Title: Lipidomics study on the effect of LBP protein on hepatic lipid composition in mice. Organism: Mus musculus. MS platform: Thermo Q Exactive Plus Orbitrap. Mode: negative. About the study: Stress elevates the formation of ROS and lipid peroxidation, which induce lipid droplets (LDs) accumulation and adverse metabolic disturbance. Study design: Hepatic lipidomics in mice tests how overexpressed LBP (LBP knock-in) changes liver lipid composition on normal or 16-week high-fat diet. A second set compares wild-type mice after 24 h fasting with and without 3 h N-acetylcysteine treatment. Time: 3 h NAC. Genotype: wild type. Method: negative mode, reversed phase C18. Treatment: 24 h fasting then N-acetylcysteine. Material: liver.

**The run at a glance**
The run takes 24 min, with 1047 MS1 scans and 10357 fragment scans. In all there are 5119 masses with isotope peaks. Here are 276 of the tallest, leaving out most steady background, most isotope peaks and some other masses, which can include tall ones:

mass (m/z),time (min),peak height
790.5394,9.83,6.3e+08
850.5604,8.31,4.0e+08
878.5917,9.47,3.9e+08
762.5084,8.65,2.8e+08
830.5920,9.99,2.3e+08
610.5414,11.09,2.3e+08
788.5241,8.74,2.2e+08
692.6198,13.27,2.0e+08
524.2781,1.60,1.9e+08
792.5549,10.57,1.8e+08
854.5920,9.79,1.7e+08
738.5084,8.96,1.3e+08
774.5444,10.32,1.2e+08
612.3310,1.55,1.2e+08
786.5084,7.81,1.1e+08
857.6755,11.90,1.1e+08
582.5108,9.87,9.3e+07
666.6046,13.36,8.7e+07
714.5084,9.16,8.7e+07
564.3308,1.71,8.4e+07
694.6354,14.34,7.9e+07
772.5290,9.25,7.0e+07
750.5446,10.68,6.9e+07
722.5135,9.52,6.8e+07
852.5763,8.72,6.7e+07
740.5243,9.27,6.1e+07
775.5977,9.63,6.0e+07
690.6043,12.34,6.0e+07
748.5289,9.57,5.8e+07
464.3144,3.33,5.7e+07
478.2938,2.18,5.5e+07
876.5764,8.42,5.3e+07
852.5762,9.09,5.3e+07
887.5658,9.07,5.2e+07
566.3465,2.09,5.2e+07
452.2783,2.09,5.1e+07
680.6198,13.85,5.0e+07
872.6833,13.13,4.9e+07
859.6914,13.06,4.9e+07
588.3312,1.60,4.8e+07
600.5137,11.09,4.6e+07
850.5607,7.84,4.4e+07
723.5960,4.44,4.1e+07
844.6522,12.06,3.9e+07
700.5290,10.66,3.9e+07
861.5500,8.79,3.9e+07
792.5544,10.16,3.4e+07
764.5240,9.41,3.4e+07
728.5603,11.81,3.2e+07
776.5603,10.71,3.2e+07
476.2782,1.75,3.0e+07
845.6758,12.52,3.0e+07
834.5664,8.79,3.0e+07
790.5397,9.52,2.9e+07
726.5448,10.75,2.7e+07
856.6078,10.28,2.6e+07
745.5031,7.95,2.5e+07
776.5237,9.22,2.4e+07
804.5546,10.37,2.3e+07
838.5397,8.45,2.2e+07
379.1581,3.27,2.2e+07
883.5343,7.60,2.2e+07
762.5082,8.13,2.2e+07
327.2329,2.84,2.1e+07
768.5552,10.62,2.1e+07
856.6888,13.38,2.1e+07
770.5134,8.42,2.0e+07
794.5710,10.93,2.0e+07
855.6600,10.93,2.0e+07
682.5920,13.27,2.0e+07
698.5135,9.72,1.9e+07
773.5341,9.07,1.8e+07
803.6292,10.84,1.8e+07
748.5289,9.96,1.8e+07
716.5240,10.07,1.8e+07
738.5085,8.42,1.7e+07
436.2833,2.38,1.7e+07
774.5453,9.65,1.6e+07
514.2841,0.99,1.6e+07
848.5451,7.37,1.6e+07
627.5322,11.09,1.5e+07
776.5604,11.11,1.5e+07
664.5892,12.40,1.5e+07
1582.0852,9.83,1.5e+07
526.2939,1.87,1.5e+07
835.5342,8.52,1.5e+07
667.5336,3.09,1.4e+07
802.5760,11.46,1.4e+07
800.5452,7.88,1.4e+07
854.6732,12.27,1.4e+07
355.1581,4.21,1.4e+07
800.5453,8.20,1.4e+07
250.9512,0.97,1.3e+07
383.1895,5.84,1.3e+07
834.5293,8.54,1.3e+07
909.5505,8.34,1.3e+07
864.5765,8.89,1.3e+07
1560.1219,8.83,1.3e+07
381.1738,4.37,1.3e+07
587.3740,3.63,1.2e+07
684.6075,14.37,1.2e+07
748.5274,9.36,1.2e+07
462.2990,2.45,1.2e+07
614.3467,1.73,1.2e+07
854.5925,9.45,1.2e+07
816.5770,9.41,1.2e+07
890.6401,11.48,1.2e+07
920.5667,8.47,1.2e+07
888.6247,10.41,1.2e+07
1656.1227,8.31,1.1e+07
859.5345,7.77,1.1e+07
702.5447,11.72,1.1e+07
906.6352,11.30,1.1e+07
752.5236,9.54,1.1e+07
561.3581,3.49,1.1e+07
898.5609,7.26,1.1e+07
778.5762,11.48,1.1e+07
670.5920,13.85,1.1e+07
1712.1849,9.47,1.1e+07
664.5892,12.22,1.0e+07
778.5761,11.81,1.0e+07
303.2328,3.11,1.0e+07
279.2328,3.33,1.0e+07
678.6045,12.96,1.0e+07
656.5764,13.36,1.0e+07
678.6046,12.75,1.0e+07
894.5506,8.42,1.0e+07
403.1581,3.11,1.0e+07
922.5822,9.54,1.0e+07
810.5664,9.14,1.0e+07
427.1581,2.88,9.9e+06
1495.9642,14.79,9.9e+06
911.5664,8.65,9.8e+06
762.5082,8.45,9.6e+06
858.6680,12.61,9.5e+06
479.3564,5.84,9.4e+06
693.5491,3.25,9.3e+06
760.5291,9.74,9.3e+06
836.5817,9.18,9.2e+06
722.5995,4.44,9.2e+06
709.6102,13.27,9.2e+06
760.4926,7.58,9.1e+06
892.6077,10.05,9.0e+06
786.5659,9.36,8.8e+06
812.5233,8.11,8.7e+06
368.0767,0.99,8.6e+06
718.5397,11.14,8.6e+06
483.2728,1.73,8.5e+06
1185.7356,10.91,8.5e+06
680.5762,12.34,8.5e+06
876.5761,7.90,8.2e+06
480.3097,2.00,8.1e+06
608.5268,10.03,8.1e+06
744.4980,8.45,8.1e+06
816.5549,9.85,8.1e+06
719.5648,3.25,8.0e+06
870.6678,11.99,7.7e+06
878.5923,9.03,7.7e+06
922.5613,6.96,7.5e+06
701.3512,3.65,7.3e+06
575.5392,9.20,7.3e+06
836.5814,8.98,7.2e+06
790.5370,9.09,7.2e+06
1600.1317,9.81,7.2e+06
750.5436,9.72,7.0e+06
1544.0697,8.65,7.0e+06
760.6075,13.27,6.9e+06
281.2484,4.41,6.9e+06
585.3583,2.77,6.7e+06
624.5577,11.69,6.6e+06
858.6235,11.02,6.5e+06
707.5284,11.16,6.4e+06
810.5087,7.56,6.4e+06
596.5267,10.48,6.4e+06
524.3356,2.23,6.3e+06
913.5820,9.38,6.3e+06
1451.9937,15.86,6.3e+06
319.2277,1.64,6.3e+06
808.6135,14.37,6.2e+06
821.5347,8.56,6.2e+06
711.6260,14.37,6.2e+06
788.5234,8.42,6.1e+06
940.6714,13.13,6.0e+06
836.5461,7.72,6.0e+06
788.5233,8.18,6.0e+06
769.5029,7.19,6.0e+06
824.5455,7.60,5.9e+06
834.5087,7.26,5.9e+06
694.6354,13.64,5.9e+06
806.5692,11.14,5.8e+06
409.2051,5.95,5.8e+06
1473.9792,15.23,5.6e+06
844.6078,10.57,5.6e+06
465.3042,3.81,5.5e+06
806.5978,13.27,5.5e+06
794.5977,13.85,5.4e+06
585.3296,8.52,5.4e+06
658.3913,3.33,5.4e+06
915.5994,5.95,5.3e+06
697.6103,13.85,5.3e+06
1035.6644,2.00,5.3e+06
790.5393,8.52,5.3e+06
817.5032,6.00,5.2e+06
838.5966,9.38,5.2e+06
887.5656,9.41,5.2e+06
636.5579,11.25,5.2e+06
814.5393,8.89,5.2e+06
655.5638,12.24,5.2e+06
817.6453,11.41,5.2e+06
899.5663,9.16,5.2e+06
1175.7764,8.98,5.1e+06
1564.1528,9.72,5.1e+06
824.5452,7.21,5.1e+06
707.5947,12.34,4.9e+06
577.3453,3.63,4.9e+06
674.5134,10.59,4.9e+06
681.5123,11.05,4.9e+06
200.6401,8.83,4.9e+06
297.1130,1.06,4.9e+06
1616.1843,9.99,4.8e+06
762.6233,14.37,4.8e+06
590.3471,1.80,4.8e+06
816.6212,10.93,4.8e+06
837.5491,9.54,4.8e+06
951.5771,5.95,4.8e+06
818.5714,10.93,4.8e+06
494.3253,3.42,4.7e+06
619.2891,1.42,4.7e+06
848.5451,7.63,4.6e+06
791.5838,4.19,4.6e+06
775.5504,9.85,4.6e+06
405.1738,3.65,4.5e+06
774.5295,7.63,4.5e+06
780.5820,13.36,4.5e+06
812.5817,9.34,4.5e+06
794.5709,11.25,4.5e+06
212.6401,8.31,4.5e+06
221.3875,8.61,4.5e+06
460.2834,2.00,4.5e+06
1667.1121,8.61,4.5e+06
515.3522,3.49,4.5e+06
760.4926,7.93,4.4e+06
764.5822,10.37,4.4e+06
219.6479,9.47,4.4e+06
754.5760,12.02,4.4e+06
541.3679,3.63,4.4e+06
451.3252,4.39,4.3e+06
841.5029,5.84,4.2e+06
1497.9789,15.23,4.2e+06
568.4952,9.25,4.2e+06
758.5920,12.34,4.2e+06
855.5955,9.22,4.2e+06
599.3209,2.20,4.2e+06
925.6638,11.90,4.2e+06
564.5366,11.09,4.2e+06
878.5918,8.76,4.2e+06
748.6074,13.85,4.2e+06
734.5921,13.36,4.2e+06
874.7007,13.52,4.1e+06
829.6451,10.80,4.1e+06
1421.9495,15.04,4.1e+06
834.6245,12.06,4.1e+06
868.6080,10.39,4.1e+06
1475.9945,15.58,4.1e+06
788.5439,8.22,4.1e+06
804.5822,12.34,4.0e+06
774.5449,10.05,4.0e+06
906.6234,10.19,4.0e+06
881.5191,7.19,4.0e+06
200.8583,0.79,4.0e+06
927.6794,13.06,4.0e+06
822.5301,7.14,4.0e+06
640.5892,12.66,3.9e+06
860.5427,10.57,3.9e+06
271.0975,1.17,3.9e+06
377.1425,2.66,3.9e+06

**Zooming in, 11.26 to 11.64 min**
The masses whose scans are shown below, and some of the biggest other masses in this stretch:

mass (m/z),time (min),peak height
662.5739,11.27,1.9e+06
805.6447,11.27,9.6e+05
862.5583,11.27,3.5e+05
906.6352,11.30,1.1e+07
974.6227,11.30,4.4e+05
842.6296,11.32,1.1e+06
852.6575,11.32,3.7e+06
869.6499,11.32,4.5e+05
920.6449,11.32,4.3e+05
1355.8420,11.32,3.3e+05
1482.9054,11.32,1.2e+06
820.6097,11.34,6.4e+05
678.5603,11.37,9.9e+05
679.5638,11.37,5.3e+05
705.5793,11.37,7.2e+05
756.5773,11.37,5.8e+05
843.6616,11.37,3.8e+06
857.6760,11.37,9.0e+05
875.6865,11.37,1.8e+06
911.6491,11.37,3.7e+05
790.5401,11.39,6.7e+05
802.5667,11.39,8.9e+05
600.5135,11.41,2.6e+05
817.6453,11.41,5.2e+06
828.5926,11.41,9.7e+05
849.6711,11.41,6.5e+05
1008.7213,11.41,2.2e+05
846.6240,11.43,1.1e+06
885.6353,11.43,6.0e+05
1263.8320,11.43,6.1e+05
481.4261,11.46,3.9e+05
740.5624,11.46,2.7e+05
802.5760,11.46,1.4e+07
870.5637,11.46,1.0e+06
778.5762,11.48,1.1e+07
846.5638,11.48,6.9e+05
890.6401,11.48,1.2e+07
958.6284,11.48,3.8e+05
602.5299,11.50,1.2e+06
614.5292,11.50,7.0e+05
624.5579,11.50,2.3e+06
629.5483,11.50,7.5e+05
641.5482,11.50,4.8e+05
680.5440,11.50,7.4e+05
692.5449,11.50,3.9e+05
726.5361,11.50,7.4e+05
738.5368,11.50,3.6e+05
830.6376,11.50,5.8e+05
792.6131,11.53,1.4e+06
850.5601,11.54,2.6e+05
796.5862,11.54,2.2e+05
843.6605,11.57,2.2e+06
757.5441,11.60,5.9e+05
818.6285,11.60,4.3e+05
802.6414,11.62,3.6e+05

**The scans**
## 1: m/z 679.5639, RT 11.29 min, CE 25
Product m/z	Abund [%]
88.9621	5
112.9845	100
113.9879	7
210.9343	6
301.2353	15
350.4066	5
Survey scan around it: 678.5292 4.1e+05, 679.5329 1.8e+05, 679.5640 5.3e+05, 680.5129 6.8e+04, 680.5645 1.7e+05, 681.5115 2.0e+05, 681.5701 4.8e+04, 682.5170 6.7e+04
Reads as inorganic or metal-containing ion.

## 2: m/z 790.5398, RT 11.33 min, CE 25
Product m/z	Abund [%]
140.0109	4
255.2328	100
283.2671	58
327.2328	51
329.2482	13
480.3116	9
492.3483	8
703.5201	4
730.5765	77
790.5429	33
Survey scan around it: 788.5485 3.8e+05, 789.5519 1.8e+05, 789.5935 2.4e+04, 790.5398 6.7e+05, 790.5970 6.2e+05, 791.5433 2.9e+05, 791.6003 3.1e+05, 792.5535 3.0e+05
Tentative composition C45H77NO8P-. This spectrum alone may not be enough to confirm it.
Peak formulas, by exact mass: 790.5429 precursor; 492.3483 C32H46NO3-; 480.3116 C30H42NO4-; 329.2482 C22H33O2-; 327.2328 C22H31O2-; 255.2328 C16H31O2-; 140.0109 C2H7NO4P-
Candidates for C45H78NO8P [M-H]-, with the chance of each: PE-NMe2(16:0/22:6(4Z,7Z,10Z,13Z,16Z,19Z)), CCC=CCC=CCC=CCC=CCC=CCC=CCCC(=O)OC(COC(=O)CCCCCCCCCCCCCCC)COP(=O)(O)OCCN(C)C 0.16; PE-NMe2(22:6(4Z,7Z,10Z,13Z,16Z,19Z)/16:0), CCC=CCC=CCC=CCC=CCC=CCC=CCCC(=O)OCC(COP(=O)(O)OCCN(C)C)OC(=O)CCCCCCCCCCCCCCC 0.12; other 0.72

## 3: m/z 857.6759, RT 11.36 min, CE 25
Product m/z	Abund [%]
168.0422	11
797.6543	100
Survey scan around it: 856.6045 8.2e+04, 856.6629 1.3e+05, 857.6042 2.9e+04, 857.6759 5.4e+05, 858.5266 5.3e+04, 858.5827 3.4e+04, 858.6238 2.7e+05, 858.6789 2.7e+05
[M+HCOO]- of SM 42:2;O2, C47H93N2O6P (rule-based lipid annotation). Only the total of carbons and double bonds is known.
Peak formulas, by exact mass: 797.6543 C46H90N2O6P- (loss of C2H4O2); 168.0422 C4H11NO4P-

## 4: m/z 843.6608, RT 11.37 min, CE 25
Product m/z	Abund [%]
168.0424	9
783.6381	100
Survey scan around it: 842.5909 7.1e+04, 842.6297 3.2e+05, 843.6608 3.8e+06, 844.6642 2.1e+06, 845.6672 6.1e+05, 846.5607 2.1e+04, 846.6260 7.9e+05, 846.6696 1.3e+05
Level 3: SM 41:2;O2 | C46H91N2O6P | [M+HCOO]-.
Peak formulas, by exact mass: 783.6381 C45H88N2O6P- (loss of C2H4O2); 168.0424 C4H11NO4P-

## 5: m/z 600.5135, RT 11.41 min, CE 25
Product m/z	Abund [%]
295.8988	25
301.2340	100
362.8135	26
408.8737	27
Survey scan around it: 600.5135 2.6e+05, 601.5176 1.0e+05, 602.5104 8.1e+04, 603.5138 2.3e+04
Reads as inorganic or metal-containing ion.

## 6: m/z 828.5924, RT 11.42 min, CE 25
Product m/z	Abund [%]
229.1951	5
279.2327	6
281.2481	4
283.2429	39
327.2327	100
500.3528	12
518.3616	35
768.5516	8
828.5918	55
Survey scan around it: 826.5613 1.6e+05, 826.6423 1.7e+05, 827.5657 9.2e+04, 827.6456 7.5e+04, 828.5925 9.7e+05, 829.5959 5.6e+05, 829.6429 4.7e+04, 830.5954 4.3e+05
A weak lead: PE O-44:8, C49H84NO7P, [M-H]-.
Peak formulas, by exact mass: 828.5918 precursor; 518.3616 C27H53NO6P-; 327.2327 C22H31O2-; 283.2429 C21H31-; 281.2481 C18H33O2-; 279.2327 C18H31O2-; 229.1951 C17H25-

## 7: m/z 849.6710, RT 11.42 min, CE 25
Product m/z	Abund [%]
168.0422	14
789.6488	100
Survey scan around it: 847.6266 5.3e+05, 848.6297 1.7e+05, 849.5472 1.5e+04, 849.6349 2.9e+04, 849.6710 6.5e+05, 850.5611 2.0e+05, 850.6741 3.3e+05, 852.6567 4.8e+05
[M+HCOO]- of SM 40:0;O3, C45H93N2O7P.
Peak formulas, by exact mass: 789.6488 C44H90N2O7P- (loss of C2H4O2); 168.0422 C4H11NO4P-

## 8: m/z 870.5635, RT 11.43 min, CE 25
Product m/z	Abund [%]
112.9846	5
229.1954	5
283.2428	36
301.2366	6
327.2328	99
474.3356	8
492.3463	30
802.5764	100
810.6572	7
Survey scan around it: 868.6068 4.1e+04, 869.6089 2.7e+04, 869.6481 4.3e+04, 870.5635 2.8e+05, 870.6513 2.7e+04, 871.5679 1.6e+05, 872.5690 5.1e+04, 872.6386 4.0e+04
[M-H+HCOONa]- of PE O-42:7, C47H82NO7P. This ion alone may not settle the call.
Peak formulas, by exact mass: 802.5764 C47H81NO7P- (loss of CHNaO2); 327.2328 C22H31O2-; 283.2428 C21H31-; 229.1954 C17H25-; 112.9846 C2H2NaO4-

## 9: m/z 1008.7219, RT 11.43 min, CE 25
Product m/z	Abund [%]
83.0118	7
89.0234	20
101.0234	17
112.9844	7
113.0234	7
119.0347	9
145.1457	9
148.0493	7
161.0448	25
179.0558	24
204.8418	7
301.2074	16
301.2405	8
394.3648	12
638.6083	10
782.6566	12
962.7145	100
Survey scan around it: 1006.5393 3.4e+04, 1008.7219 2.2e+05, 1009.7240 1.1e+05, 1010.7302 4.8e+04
Neutral losses: CH2O2 to 962.7145. No formula scored well. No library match.

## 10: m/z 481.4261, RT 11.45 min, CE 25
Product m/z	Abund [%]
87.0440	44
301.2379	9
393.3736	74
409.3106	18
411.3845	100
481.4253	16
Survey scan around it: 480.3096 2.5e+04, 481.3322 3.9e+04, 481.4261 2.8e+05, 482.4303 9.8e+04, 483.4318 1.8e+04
The ion is C30H57O4-.
Peak formulas, by exact mass: 481.4253 precursor; 411.3845 C26H51O3- (loss of C4H6O); 393.3736 C26H49O2- (loss of C4H8O2); 301.2379 C17H33O4- (loss of C13H24)

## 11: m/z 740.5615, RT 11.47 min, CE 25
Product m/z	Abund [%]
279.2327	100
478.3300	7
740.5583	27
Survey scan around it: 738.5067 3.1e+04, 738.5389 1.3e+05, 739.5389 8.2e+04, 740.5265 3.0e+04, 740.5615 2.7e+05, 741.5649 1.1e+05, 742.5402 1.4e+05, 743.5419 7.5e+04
Tentative composition C42H79NO7P-.
Peak formulas, by exact mass: 740.5583 precursor; 478.3300 C24H49NO6P-; 279.2327 C18H31O2-

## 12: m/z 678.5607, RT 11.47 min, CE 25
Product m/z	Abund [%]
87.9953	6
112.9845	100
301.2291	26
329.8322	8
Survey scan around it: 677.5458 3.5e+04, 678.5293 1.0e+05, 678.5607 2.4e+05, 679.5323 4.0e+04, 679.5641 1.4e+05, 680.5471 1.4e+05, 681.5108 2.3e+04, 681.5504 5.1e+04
Reads as inorganic or metal-containing ion.

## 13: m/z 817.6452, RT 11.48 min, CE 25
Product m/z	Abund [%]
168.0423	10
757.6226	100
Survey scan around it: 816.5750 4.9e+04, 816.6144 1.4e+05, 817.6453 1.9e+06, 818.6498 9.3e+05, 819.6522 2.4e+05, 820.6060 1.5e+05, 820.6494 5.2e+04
[M+HCOO]- of SM 39:1;O2, C44H89N2O6P.
Peak formulas, by exact mass: 757.6226 C43H86N2O6P- (loss of C2H4O2); 168.0423 C4H11NO4P-

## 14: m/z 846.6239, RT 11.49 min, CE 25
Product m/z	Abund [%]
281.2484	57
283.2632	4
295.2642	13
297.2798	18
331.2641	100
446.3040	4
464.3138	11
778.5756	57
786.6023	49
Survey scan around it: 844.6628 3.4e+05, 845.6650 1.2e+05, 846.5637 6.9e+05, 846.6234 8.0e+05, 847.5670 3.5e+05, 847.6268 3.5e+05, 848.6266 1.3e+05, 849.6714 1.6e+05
PC 18:1_19:0, C45H88NO8P, [M+HCOO]-; phosphatidylcholine by its class-specific fragments.
Peak formulas, by exact mass: 786.6023 C44H85NO8P- (loss of C2H4O2); 778.5756 C45H81NO7P-; 464.3138 C23H47NO6P-; 446.3040 C23H45NO5P-; 331.2641 C22H35O2-; 297.2798 C19H37O2-; 295.2642 C19H35O2-; 283.2632 C18H35O2-; 281.2484 C18H33O2-

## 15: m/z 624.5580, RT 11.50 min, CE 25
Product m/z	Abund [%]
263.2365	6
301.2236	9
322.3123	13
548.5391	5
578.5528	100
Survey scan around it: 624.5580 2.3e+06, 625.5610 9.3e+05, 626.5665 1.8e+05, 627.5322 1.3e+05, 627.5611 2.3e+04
The ion is C38H74NO5-. Likely class: Sphingolipids.
Peak formulas, by exact mass: 578.5528 C37H72NO3- (loss of CH2O2); 548.5391 C36H70NO2- (loss of C2H4O3)

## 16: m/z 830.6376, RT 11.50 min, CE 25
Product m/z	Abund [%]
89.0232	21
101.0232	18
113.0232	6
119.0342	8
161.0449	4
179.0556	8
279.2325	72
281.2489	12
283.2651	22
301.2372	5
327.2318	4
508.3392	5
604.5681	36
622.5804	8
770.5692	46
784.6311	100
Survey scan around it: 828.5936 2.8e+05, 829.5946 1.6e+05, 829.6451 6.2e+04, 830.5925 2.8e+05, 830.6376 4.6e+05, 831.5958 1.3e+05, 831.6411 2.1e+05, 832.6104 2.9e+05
Tentative composition C46H88NO11-.
Peak formulas, by exact mass: 784.6311 C45H86NO9- (loss of CH2O2); 604.5681 C39H74NO3-; 327.2318 C22H31O2-; 301.2372 C17H33O4-; 281.2489 C18H33O2-; 279.2325 C18H31O2-; 179.0556 C6H11O6-; 161.0449 C6H9O5-; 119.0342 C4H7O4-

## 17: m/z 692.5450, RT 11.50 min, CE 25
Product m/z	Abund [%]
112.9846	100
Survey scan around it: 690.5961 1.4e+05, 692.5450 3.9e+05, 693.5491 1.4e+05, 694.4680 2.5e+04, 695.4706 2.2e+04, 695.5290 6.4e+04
Appears at about the same time as scan 15, and the two masses fit one molecule, C37H73NO3, as [M+HCOO]- there and [M+HCOO+HCOONa]- here. So this ion is probably C39H75NNaO7-.
Peak formulas, by exact mass: 112.9846 C2H2NaO4-

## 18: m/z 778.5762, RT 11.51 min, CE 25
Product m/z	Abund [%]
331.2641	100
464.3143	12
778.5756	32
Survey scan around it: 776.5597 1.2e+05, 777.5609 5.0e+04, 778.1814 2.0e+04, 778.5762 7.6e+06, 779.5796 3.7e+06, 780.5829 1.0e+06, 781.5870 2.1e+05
[M-H]- of PE O-40:5, C45H82NO7P.
Peak formulas, by exact mass: 778.5756 precursor; 464.3143 C23H47NO6P-; 331.2641 C22H35O2-

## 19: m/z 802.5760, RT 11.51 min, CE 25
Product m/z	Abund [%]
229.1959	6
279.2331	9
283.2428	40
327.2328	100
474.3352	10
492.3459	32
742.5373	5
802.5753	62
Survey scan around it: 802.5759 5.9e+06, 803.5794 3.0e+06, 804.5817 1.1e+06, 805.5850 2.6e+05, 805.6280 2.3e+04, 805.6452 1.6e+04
Appears at about the same time as scan 8, and together they fit one molecule, C47H82NO7P, as [M-H+HCOONa]- there and [M-H]- here. The ion is then C47H81NO7P-.
Peak formulas, by exact mass: 802.5753 precursor; 492.3459 C25H51NO6P-; 474.3352 C25H49NO5P-; 327.2328 C22H31O2-; 283.2428 C21H31-; 279.2331 C18H31O2-; 229.1959 C17H25-

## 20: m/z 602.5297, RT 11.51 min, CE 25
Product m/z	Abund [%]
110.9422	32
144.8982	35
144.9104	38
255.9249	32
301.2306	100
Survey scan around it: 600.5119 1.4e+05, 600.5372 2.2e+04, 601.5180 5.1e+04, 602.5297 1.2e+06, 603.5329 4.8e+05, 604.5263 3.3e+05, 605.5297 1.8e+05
Reads as inorganic or metal-containing ion.

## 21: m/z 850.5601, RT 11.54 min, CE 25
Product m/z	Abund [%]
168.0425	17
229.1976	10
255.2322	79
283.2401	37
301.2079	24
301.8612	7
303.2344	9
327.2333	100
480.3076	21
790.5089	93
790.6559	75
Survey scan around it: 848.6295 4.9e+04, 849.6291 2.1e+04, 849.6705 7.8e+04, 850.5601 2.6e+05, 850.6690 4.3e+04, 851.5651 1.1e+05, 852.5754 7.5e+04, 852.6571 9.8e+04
C47H81NO10P-; most likely C46H80NO8P as [M+HCOO]-. No structure assigned.
Peak formulas, by exact mass: 480.3076 C27H44O7-•; 327.2333 C22H31O2-; 255.2322 C16H31O2-; 168.0425 C4H11NO4P-

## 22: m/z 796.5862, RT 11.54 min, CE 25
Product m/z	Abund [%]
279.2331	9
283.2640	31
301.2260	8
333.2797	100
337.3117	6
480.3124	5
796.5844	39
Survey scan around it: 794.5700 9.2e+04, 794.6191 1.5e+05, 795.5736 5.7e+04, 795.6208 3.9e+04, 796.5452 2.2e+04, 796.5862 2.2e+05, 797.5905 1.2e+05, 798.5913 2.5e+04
Level 3: PE 18:0_22:3 | C45H84NO8P | [M-H]-.
Peak formulas, by exact mass: 796.5844 precursor; 337.3117 C22H41O2-; 333.2797 C22H37O2-; 283.2640 C18H35O2-; 279.2331 C18H31O2-

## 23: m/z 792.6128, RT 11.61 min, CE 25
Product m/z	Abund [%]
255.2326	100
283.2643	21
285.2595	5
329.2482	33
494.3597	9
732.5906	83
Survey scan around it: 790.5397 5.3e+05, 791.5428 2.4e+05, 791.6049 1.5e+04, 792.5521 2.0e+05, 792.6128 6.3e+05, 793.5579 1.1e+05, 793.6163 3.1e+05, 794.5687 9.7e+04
A weak lead: PC O-34:0, C42H86NO7P, [M+HCOO]-.
Peak formulas, by exact mass: 732.5906 C41H83NO7P- (loss of C2H4O2); 494.3597 C25H53NO6P-; 329.2482 C22H33O2-; 285.2595 C21H33-; 283.2643 C18H35O2-; 255.2326 C16H31O2-

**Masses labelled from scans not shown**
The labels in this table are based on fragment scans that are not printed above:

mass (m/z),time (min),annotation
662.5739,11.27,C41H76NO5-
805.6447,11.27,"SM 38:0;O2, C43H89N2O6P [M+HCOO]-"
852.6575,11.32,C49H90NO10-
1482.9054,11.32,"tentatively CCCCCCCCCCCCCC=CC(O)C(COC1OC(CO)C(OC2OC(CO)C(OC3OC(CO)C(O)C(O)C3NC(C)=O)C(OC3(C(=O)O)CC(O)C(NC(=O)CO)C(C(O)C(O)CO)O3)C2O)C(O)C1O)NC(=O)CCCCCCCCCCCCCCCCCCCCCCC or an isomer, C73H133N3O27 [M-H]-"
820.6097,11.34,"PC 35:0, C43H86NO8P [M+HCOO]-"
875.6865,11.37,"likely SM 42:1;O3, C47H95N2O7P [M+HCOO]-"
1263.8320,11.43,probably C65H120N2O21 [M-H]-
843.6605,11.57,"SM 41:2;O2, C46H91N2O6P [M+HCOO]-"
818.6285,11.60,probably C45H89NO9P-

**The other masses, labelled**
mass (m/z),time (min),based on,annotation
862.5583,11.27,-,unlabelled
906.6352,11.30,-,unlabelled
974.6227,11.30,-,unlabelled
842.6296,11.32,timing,probably [M+Cl]- of the molecule that gives 852.6575 (C48H89NO8)
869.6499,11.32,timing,probably [M+NO3]- of the molecule that gives 852.6575 (C48H89NO8)
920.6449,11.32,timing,probably [M+HCOO+HCOONa]- of the molecule that gives 852.6575 (C48H89NO8)
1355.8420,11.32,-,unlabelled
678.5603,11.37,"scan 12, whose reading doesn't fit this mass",unlabelled
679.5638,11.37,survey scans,probably an isotope peak of 678.5603
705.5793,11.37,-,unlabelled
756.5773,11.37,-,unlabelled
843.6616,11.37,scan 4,"SM 41:2;O2, C46H91N2O6P [M+HCOO]-"
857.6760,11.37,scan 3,"SM 42:2;O2, C47H93N2O6P [M+HCOO]-"
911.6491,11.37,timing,probably [M+HCOO+HCOONa]- of the molecule that gives 843.6616 (SM 41:2;O2)
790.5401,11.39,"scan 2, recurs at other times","tentatively C45H77NO8P- (perhaps background, or a peak's tail)"
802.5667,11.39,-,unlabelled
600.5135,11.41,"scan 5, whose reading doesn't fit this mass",unlabelled
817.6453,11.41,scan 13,"SM 39:1;O2, C44H89N2O6P [M+HCOO]-"
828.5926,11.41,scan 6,"tentatively PE O-44:8, C49H84NO7P [M-H]-"
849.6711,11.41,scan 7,"SM 40:0;O3, C45H93N2O7P [M+HCOO]-"
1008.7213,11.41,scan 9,unlabelled
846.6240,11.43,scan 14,"PC 18:1_19:0, C45H88NO8P [M+HCOO]-"
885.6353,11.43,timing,probably [M+HCOO+HCOONa]- of the molecule that gives 817.6453 (SM 39:1;O2)
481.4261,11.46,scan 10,C30H57O4-
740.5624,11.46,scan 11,tentatively C42H79NO7P-
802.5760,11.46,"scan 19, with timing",probably [M-H]- of the molecule that gives 870.5637 (likely PE O-42:7)
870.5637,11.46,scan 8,"likely PE O-42:7, C47H82NO7P [M-H+HCOONa]-"
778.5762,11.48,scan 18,"PE O-40:5, C45H82NO7P [M-H]-"
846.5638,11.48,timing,probably [M-H+HCOONa]- of the molecule that gives 778.5762 (PE O-40:5)
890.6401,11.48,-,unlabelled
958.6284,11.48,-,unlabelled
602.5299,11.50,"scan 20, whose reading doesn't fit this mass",unlabelled
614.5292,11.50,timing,probably [M+Cl]- of the molecule that gives 624.5579 (C37H73NO3)
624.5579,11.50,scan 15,"C38H74NO5-, which with 614.5292, 641.5482 and 692.5449 fits [M+HCOO]- of C37H73NO3"
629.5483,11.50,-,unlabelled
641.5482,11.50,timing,probably [M+NO3]- of the molecule that gives 624.5579 (C37H73NO3)
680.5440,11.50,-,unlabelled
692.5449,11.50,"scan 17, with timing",probably [M+HCOO+HCOONa]- of the molecule that gives 624.5579 (C37H73NO3)
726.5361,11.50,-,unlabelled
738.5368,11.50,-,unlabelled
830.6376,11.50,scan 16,tentatively C46H88NO11-
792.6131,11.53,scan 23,"tentatively PC O-34:0, C42H86NO7P [M+HCOO]-"
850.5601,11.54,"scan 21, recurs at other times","probably C46H80NO8P [M+HCOO]- (perhaps background, or a peak's tail)"
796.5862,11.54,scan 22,"PE 18:0_22:3, C45H84NO8P [M-H]-"
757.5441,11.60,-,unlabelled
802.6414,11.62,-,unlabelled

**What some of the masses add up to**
- At 11.32 min, 4 masses probably come from one molecule, C48H89NO8: 852.6575 [M+HCOO]-, 842.6296 [M+Cl]-, 869.6499 [M+NO3]- and 920.6449 [M+HCOO+HCOONa]-.
- At 11.37 min, 2 masses probably come from one molecule, SM 41:2;O2 (C46H91N2O6P): 843.6616 [M+HCOO]- and 911.6491 [M+HCOO+HCOONa]-.
- At 11.41 min, 2 masses probably come from one molecule, SM 39:1;O2 (C44H89N2O6P): 817.6453 [M+HCOO]- and 885.6353 [M+HCOO+HCOONa]-.
- At 11.46 min, 2 masses probably come from one molecule, likely PE O-42:7 (C47H82NO7P): 870.5637 [M-H+HCOONa]- and 802.5760 [M-H]-.
- At 11.48 min, 2 masses probably come from one molecule, PE O-40:5 (C45H82NO7P): 778.5762 [M-H]- and 846.5638 [M-H+HCOONa]-.
- At 11.50 min, 4 masses probably come from one molecule, C37H73NO3: 624.5579 [M+HCOO]-, 614.5292 [M+Cl]-, 641.5482 [M+NO3]- and 692.5449 [M+HCOO+HCOONa]-.